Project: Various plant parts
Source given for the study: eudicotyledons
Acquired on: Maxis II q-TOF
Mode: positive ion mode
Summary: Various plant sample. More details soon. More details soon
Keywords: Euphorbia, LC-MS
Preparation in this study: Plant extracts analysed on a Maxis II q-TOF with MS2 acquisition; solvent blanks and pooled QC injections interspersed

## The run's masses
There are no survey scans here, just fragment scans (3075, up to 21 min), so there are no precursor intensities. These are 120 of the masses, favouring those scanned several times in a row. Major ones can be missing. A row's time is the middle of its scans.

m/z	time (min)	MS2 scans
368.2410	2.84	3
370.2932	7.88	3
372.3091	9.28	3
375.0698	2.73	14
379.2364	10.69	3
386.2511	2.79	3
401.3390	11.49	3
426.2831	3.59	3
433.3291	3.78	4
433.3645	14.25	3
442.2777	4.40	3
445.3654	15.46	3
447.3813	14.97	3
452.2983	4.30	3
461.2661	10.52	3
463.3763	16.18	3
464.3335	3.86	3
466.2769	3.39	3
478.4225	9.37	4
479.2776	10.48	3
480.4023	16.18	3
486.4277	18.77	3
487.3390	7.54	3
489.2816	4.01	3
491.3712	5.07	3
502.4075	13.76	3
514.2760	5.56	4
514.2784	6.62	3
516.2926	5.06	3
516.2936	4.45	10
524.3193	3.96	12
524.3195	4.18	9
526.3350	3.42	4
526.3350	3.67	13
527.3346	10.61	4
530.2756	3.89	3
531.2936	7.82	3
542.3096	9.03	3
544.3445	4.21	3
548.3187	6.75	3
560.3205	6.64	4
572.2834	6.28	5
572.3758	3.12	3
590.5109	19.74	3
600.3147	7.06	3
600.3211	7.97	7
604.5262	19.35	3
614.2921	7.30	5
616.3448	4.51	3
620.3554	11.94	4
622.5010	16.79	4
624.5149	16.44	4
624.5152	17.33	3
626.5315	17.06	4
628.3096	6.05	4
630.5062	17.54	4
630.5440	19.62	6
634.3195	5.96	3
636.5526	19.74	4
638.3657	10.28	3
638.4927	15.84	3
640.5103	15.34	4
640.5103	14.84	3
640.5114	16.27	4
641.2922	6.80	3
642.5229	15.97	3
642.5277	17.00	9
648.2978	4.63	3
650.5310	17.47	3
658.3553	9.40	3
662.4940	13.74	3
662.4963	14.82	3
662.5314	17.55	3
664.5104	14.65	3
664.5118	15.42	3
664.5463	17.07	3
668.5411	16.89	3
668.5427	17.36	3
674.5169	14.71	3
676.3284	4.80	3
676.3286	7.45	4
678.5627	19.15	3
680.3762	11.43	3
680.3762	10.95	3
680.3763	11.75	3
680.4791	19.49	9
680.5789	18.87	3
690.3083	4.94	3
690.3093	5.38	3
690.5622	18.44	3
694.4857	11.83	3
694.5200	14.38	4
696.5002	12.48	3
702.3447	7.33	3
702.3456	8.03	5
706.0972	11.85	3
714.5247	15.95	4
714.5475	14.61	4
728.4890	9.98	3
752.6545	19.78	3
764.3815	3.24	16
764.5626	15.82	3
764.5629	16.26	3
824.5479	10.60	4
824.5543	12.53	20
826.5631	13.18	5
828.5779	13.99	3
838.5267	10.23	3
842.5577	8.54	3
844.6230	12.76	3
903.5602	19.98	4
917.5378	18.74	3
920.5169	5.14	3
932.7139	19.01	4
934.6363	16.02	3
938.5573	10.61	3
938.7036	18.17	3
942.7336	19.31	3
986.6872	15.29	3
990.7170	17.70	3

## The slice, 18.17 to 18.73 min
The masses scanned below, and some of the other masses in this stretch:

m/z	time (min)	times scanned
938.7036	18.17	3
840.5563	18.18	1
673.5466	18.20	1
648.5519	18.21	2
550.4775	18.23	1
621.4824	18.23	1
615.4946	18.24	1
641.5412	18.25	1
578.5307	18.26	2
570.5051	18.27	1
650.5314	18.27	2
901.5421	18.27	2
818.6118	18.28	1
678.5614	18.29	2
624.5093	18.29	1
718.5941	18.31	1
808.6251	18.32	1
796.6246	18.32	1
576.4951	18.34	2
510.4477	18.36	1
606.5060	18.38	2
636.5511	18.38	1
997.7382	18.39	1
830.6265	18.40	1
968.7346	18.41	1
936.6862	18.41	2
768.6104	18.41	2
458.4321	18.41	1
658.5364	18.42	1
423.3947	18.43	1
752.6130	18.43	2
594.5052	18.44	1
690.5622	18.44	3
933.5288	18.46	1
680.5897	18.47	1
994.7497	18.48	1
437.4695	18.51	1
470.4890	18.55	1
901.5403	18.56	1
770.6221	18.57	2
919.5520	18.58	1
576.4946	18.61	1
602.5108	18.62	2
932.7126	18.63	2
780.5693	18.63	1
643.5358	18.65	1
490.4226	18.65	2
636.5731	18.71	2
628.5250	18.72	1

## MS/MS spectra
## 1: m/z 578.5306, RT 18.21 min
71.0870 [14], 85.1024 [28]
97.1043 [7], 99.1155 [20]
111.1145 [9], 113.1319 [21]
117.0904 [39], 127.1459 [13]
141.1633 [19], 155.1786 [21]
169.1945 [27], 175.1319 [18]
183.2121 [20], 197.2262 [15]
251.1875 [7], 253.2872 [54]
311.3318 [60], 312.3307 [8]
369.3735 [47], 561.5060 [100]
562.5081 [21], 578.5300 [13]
Ion C33H72NO6+, likely [M+NH4]+ of C33H68O6; structure open. Confidence 0.92. Class: Organooxygen compounds.
Fragment ions:
578.5300: C33H72NO6+ (precursor)
561.5060: C33H69O6+
311.3318: C21H43O+
253.2872: C18H37+
197.2262: C14H29+
175.1319: C9H19O3+
169.1945: C12H25+
155.1786: C11H23+
141.1633: C10H21+
117.0904: C6H13O2+
113.1319: C8H17+
Possible structures for C33H68O6 [M+NH4]+ (probability):
CCCCCCCCCCCCCCCCCCOCC(C)OCC(C)OCC(C)OCC(C)OCC(C)O, p=0.10
other, p=0.90

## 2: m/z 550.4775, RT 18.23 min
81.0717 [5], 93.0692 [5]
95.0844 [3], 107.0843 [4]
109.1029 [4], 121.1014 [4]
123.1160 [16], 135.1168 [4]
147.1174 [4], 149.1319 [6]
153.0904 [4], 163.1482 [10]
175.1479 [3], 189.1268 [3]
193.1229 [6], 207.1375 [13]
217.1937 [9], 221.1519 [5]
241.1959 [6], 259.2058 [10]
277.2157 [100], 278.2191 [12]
[M+NH4]+ of C34H60O4; a weak lead is 8-hexadecanoyloxyoctadeca-9,12,15-trienoic acid, CCC=CCC=CCC=CC(CCCCCCC(=O)O)OC(=O)CCCCCCCCCCCCCCC or something close to it. Confidence 0.51. Class: Fatty Acyls.
Fragment ions:
277.2157: C18H29O2+
259.2058: C18H27O+
221.1519: C14H21O2+
217.1937: C16H25+
207.1375: C13H19O2+
193.1229: C12H17O2+
163.1482: C12H19+
149.1319: C11H17+
123.1160: C9H15+
93.0692: C7H9+
Possible structures for C34H60O4 [M+NH4]+ (probability):
8-hexadecanoyloxyoctadeca-9,12,15-trienoic acid, CCC=CCC=CCC=CC(CCCCCCC(=O)O)OC(=O)CCCCCCCCCCCCCCC, p=0.20
Mayolene-16, CCC=CCC=CC(C=CCCCCCCCC(=O)O)OC(=O)CCCCCCCCCCCCCCC, p=0.04
other, p=0.76

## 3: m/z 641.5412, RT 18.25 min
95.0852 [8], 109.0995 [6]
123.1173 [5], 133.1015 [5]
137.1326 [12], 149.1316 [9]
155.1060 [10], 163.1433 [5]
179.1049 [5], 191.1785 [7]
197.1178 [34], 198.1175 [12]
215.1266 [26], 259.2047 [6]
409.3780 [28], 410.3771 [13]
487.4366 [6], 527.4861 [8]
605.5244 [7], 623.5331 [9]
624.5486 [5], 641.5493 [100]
Tentative formulas, best first: C37H73N2O6+ 0.66. The first would be C37H72N2O6 as [M+H]+. Assuming C37H73N2O6+: fragments: 623.5331 C37H71N2O5+, 605.5244 C37H69N2O4+, 487.4366 C29H59O5+, 409.3780 C25H49N2O2+, 259.2047 C18H27O+, 215.1266 C11H19O4+, 197.1178 C11H17O3+, 191.1785 C14H23+, 163.1433 C7H19N2O2+, 155.1060 C9H15O2+, 149.1316 C11H17+, 137.1326 C10H17+, 123.1173 C9H15+, 95.0852 C7H11+. Mass differences fit H2O to 623.5331, 2 H2O to 605.5244.

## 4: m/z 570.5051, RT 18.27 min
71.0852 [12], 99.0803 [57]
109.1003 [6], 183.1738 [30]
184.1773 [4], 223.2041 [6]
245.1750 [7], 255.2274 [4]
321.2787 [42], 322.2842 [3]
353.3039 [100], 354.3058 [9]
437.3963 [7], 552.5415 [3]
Ion formula probably C34H68NO5+.
Fragment ions:
437.3963: C28H53O3+
353.3039: C22H41O3+
245.1750: C13H25O4+
223.2041: C15H27O+
183.1738: C12H23O+
109.1003: C8H13+
99.0803: C6H11O+
71.0852: C5H11+

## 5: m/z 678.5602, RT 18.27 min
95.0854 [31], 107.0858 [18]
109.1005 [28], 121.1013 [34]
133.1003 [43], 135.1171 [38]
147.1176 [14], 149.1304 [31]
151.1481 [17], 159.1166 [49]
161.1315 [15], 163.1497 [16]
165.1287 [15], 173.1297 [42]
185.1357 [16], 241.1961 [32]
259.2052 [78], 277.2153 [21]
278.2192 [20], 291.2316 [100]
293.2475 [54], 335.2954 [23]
Ion formula probably C41H76NO6+.
Fragment ions:
335.2954: C22H39O2+
293.2475: C19H33O2+
291.2316: C19H31O2+
277.2153: C18H29O2+
259.2052: C18H27O+
151.1481: C11H19+
109.1005: C8H13+
107.0858: C8H11+
95.0854: C7H11+

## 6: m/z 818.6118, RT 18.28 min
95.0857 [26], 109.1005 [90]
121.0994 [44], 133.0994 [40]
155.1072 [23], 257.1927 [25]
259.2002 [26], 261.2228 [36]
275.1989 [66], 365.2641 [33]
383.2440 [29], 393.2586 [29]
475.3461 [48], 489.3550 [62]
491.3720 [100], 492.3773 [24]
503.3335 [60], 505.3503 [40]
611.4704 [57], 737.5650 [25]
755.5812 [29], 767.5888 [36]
Low-mass fragments fit 155.1072 C9H15O2+, 109.1005 C8H13+, 95.0857 C7H11+.

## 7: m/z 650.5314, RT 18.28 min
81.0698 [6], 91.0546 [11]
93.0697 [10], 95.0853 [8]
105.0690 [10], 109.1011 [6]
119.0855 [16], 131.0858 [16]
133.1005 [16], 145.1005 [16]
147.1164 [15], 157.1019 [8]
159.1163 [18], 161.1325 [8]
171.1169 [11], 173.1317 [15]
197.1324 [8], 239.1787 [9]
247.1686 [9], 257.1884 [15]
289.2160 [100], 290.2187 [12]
Ion C39H72NO6+, likely [M+NH4]+ of C39H68O6; structure open. Confidence 0.82.
Fragment ions:
289.2160: C19H29O2+
257.1884: C18H25O+
247.1686: C16H23O2+
239.1787: C18H23+
197.1324: C15H17+
173.1317: C13H17+
171.1169: C13H15+
131.0858: C10H11+
119.0855: C9H11+
109.1011: C8H13+
105.0690: C8H9+
95.0853: C7H11+
93.0697: C7H9+
91.0546: C7H7+
81.0698: C6H9+

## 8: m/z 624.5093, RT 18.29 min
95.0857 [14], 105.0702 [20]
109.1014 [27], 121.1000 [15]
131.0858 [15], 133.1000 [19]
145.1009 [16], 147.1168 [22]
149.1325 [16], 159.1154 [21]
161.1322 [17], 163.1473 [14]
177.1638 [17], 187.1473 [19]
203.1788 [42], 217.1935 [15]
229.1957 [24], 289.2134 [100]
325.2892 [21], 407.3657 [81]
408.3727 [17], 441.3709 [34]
Low-mass fragments fit 163.1473 C12H19+, 149.1325 C11H17+, 131.0858 C10H11+, 109.1014 C8H13+, 105.0702 C8H9+, 95.0857 C7H11+.

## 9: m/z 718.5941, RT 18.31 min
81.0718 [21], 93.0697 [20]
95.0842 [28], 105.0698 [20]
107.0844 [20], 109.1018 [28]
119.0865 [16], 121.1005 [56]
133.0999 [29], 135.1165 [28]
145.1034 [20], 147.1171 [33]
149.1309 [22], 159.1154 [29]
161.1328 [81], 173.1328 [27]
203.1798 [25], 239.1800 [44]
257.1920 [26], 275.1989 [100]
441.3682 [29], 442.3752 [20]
Ion formula probably C44H80NO6+. Confidence 0.78.
Fragment ions:
275.1989: C18H27O2+
239.1800: C18H23+
203.1798: C15H23+
173.1328: C13H17+
109.1018: C8H13+
107.0844: C8H11+
105.0698: C8H9+
93.0697: C7H9+

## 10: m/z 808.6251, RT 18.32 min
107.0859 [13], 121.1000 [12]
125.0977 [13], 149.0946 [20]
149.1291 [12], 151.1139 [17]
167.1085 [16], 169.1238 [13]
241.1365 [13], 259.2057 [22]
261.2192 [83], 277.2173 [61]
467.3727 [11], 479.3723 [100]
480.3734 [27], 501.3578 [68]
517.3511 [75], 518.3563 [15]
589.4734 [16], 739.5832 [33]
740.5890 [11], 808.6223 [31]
Low-mass fragments fit 107.0859 C8H11+.

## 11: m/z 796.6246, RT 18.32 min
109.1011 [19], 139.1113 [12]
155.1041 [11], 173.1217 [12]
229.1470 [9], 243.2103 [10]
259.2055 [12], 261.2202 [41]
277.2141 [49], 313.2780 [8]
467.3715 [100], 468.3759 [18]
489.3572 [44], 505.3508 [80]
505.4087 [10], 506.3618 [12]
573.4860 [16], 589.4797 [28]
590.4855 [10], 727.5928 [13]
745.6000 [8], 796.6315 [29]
Low-mass fragments fit 109.1011 C8H13+.

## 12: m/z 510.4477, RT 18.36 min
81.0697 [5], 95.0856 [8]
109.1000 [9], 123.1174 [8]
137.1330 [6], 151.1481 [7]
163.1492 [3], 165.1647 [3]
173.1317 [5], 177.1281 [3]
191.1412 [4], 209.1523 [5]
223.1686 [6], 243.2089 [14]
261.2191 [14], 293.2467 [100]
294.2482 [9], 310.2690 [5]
Ion formula probably C31H60NO4+. Confidence 0.79.
Fragment ions:
293.2467: C19H33O2+
261.2191: C18H29O+
243.2089: C18H27+
223.1686: C14H23O2+
209.1523: C13H21O2+
173.1317: C13H17+
151.1481: C11H19+
137.1330: C10H17+
123.1174: C9H15+
109.1000: C8H13+
95.0856: C7H11+
81.0697: C6H9+

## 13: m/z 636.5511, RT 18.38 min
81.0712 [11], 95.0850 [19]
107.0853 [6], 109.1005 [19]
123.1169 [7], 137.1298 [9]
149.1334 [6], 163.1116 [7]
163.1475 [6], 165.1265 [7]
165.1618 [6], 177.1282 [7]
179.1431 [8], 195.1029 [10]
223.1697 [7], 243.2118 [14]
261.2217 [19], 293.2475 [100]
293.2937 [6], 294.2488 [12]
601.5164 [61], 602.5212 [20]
Ion formula probably C39H74NO5+.
Fragment ions:
601.5164: C39H69O4+
293.2475: C19H33O2+
261.2217: C18H29O+
223.1697: C14H23O2+
195.1029: C14H13N+•
179.1431: C12H19O+
165.1265: C11H17O+
163.1475: C12H19+
163.1116: C11H15O+
123.1169: C9H15+
109.1005: C8H13+
107.0853: C8H11+
95.0850: C7H11+

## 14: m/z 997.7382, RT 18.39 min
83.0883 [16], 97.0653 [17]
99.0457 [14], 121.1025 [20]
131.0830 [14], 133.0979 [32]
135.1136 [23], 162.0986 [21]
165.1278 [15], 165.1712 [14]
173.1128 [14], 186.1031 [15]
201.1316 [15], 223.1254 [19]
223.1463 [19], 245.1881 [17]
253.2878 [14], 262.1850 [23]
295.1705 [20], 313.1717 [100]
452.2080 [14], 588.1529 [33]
Low-mass fragments fit 165.1278 C11H17O+, 97.0653 C6H9O+.

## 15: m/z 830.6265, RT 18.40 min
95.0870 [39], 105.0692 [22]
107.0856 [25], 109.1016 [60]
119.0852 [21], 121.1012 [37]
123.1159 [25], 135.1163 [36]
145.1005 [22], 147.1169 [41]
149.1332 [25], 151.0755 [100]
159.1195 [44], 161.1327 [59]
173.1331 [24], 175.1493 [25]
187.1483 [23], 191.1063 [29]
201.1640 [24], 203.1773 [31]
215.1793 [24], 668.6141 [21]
Low-mass fragments fit 123.1159 C9H15+, 119.0852 C9H11+, 109.1016 C8H13+, 107.0856 C8H11+, 105.0692 C8H9+.

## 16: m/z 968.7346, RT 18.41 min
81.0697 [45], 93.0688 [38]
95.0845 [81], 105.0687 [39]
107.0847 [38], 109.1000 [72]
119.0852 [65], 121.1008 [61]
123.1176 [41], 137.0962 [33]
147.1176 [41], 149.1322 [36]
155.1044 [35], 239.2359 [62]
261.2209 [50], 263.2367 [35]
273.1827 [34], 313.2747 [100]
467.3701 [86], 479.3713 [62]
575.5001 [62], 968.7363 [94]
Ion formula probably C55H102NO12+. This scan alone may not settle the call. Confidence 0.71.
Fragment ions:
968.7363: C55H102NO12+ (precursor)
575.5001: C37H67O4+
479.3713: C29H51O5+
467.3701: C28H51O5+
273.1827: C18H25O2+
263.2367: C18H31O+
261.2209: C18H29O+
239.2359: C16H31O+
149.1322: C11H17+
137.0962: C9H13O+
119.0852: C9H11+
109.1000: C8H13+
107.0847: C8H11+
105.0687: C8H9+
95.0845: C7H11+
93.0688: C7H9+
81.0697: C6H9+

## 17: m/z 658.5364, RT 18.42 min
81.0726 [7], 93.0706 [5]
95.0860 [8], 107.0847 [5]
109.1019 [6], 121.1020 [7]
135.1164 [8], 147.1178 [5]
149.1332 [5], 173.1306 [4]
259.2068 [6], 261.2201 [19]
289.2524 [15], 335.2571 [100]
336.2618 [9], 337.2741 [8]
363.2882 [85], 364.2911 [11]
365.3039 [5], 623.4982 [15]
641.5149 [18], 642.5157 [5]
Fragments are those of a diacylglycerol. Mass fits DG 18:3_20:3, C41H68O5, as [M+NH4]+.
Fragment ions:
641.5149: C41H69O5+
623.4982: C41H67O4+
365.3039: C23H41O3+
363.2882: C23H39O3+
337.2741: C21H37O3+
335.2571: C21H35O3+
289.2524: C20H33O+
261.2201: C18H29O+
109.1019: C8H13+
107.0847: C8H11+
95.0860: C7H11+
93.0706: C7H9+

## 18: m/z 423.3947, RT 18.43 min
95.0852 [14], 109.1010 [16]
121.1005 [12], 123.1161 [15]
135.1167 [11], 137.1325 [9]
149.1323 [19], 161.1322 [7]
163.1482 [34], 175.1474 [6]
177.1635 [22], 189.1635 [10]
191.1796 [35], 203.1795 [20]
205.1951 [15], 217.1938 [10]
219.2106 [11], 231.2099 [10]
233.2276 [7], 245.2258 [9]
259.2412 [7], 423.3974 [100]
Ion formula probably C31H51+. Confidence 0.80.
Fragment ions:
423.3974: C31H51+ (precursor)
259.2412: C19H31+
245.2258: C18H29+
231.2099: C17H27+
219.2106: C16H27+
217.1938: C16H25+
205.1951: C15H25+
203.1795: C15H23+
191.1796: C14H23+
189.1635: C14H21+
177.1635: C13H21+
175.1474: C13H19+
163.1482: C12H19+
149.1323: C11H17+
137.1325: C10H17+
123.1161: C9H15+
109.1010: C8H13+
95.0852: C7H11+

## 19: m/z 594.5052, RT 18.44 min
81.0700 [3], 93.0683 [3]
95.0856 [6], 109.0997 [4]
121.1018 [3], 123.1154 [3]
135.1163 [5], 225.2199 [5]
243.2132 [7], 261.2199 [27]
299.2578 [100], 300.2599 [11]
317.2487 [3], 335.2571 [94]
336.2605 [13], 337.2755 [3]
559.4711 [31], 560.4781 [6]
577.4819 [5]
DG 15:0_18:3, C36H64O5, [M+NH4]+; diacylglycerol by its class-specific fragments.
Fragment ions:
577.4819: C36H65O5+
559.4711: C36H63O4+
335.2571: C21H35O3+
299.2578: C18H35O3+
261.2199: C18H29O+
225.2199: C15H29O+
95.0856: C7H11+

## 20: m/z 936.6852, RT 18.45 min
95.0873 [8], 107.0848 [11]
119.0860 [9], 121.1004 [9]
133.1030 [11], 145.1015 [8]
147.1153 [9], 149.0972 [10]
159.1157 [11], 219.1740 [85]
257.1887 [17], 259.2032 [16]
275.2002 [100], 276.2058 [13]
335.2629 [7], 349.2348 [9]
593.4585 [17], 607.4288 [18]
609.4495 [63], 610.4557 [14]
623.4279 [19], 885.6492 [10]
Low-mass fragments fit 119.0860 C9H11+, 107.0848 C8H11+.

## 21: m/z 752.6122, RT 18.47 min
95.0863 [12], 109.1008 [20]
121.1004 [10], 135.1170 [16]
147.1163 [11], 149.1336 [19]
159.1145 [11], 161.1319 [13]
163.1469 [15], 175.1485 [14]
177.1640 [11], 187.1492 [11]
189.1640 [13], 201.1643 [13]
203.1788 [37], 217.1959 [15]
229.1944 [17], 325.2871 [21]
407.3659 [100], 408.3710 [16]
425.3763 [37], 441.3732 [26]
Ion C48H82NO5+, likely [M+NH4]+ of C48H78O5; structure open. Confidence 0.94.
Fragment ions:
441.3732: C30H49O2+
425.3763: C30H49O+
407.3659: C30H47+
325.2871: C24H37+
229.1944: C17H25+
203.1788: C15H23+
201.1643: C15H21+
189.1640: C14H21+
177.1640: C13H21+
175.1485: C13H19+
163.1469: C12H19+
109.1008: C8H13+
95.0863: C7H11+

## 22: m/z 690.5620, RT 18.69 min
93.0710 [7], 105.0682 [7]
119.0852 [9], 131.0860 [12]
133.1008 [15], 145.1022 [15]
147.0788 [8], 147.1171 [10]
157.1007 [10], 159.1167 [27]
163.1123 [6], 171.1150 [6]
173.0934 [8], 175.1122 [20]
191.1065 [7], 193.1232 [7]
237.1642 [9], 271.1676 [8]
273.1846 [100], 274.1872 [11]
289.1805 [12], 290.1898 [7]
Ion formula probably C42H76NO6+. Confidence 0.72.
Fragment ions:
290.1898: C21H24N+
289.1805: C18H25O3+
273.1846: C18H25O2+
271.1676: C18H23O2+
237.1642: C18H21+
191.1065: C12H15O2+
175.1122: C12H15O+
163.1123: C11H15O+
157.1007: C12H13+
131.0860: C10H11+
119.0852: C9H11+

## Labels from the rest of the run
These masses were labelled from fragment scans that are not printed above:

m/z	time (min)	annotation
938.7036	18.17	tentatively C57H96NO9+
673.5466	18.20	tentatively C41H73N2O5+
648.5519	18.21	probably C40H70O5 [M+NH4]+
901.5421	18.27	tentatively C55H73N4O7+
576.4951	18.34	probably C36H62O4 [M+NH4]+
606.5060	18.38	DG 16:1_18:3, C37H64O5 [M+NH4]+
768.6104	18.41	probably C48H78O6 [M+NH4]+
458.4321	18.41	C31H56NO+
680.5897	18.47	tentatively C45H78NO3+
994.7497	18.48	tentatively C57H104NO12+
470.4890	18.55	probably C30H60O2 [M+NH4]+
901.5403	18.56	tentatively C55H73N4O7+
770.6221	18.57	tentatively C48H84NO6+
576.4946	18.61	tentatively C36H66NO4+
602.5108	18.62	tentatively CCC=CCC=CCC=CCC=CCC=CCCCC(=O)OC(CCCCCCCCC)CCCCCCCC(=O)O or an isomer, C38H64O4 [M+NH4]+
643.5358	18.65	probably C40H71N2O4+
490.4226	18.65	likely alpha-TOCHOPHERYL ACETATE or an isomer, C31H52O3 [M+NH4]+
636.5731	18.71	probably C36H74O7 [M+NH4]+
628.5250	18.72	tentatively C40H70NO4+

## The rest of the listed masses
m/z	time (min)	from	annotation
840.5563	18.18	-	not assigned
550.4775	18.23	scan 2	tentatively 8-hexadecanoyloxyoctadeca-9,12,15-trienoic acid or an isomer, C34H60O4 [M+NH4]+
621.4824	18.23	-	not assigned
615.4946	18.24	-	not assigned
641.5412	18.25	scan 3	not assigned
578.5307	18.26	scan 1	probably C33H68O6 [M+NH4]+
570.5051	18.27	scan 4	tentatively C34H68NO5+
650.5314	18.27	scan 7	probably C39H68O6 [M+NH4]+
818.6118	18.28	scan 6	not assigned
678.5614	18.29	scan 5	tentatively C41H76NO6+
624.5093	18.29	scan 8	not assigned
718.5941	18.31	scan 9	tentatively C44H80NO6+
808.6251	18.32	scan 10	not assigned
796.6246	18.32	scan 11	not assigned
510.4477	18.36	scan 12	tentatively C31H60NO4+
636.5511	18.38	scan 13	tentatively C39H74NO5+
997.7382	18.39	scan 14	not assigned
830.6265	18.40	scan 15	not assigned
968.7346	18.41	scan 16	tentatively C55H102NO12+
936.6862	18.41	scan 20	not assigned
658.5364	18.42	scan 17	DG 18:3_20:3, C41H68O5 [M+NH4]+
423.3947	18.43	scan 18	tentatively C31H51+
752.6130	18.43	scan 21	probably C48H78O5 [M+NH4]+
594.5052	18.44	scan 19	DG 15:0_18:3, C36H64O5 [M+NH4]+
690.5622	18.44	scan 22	tentatively C42H76NO6+
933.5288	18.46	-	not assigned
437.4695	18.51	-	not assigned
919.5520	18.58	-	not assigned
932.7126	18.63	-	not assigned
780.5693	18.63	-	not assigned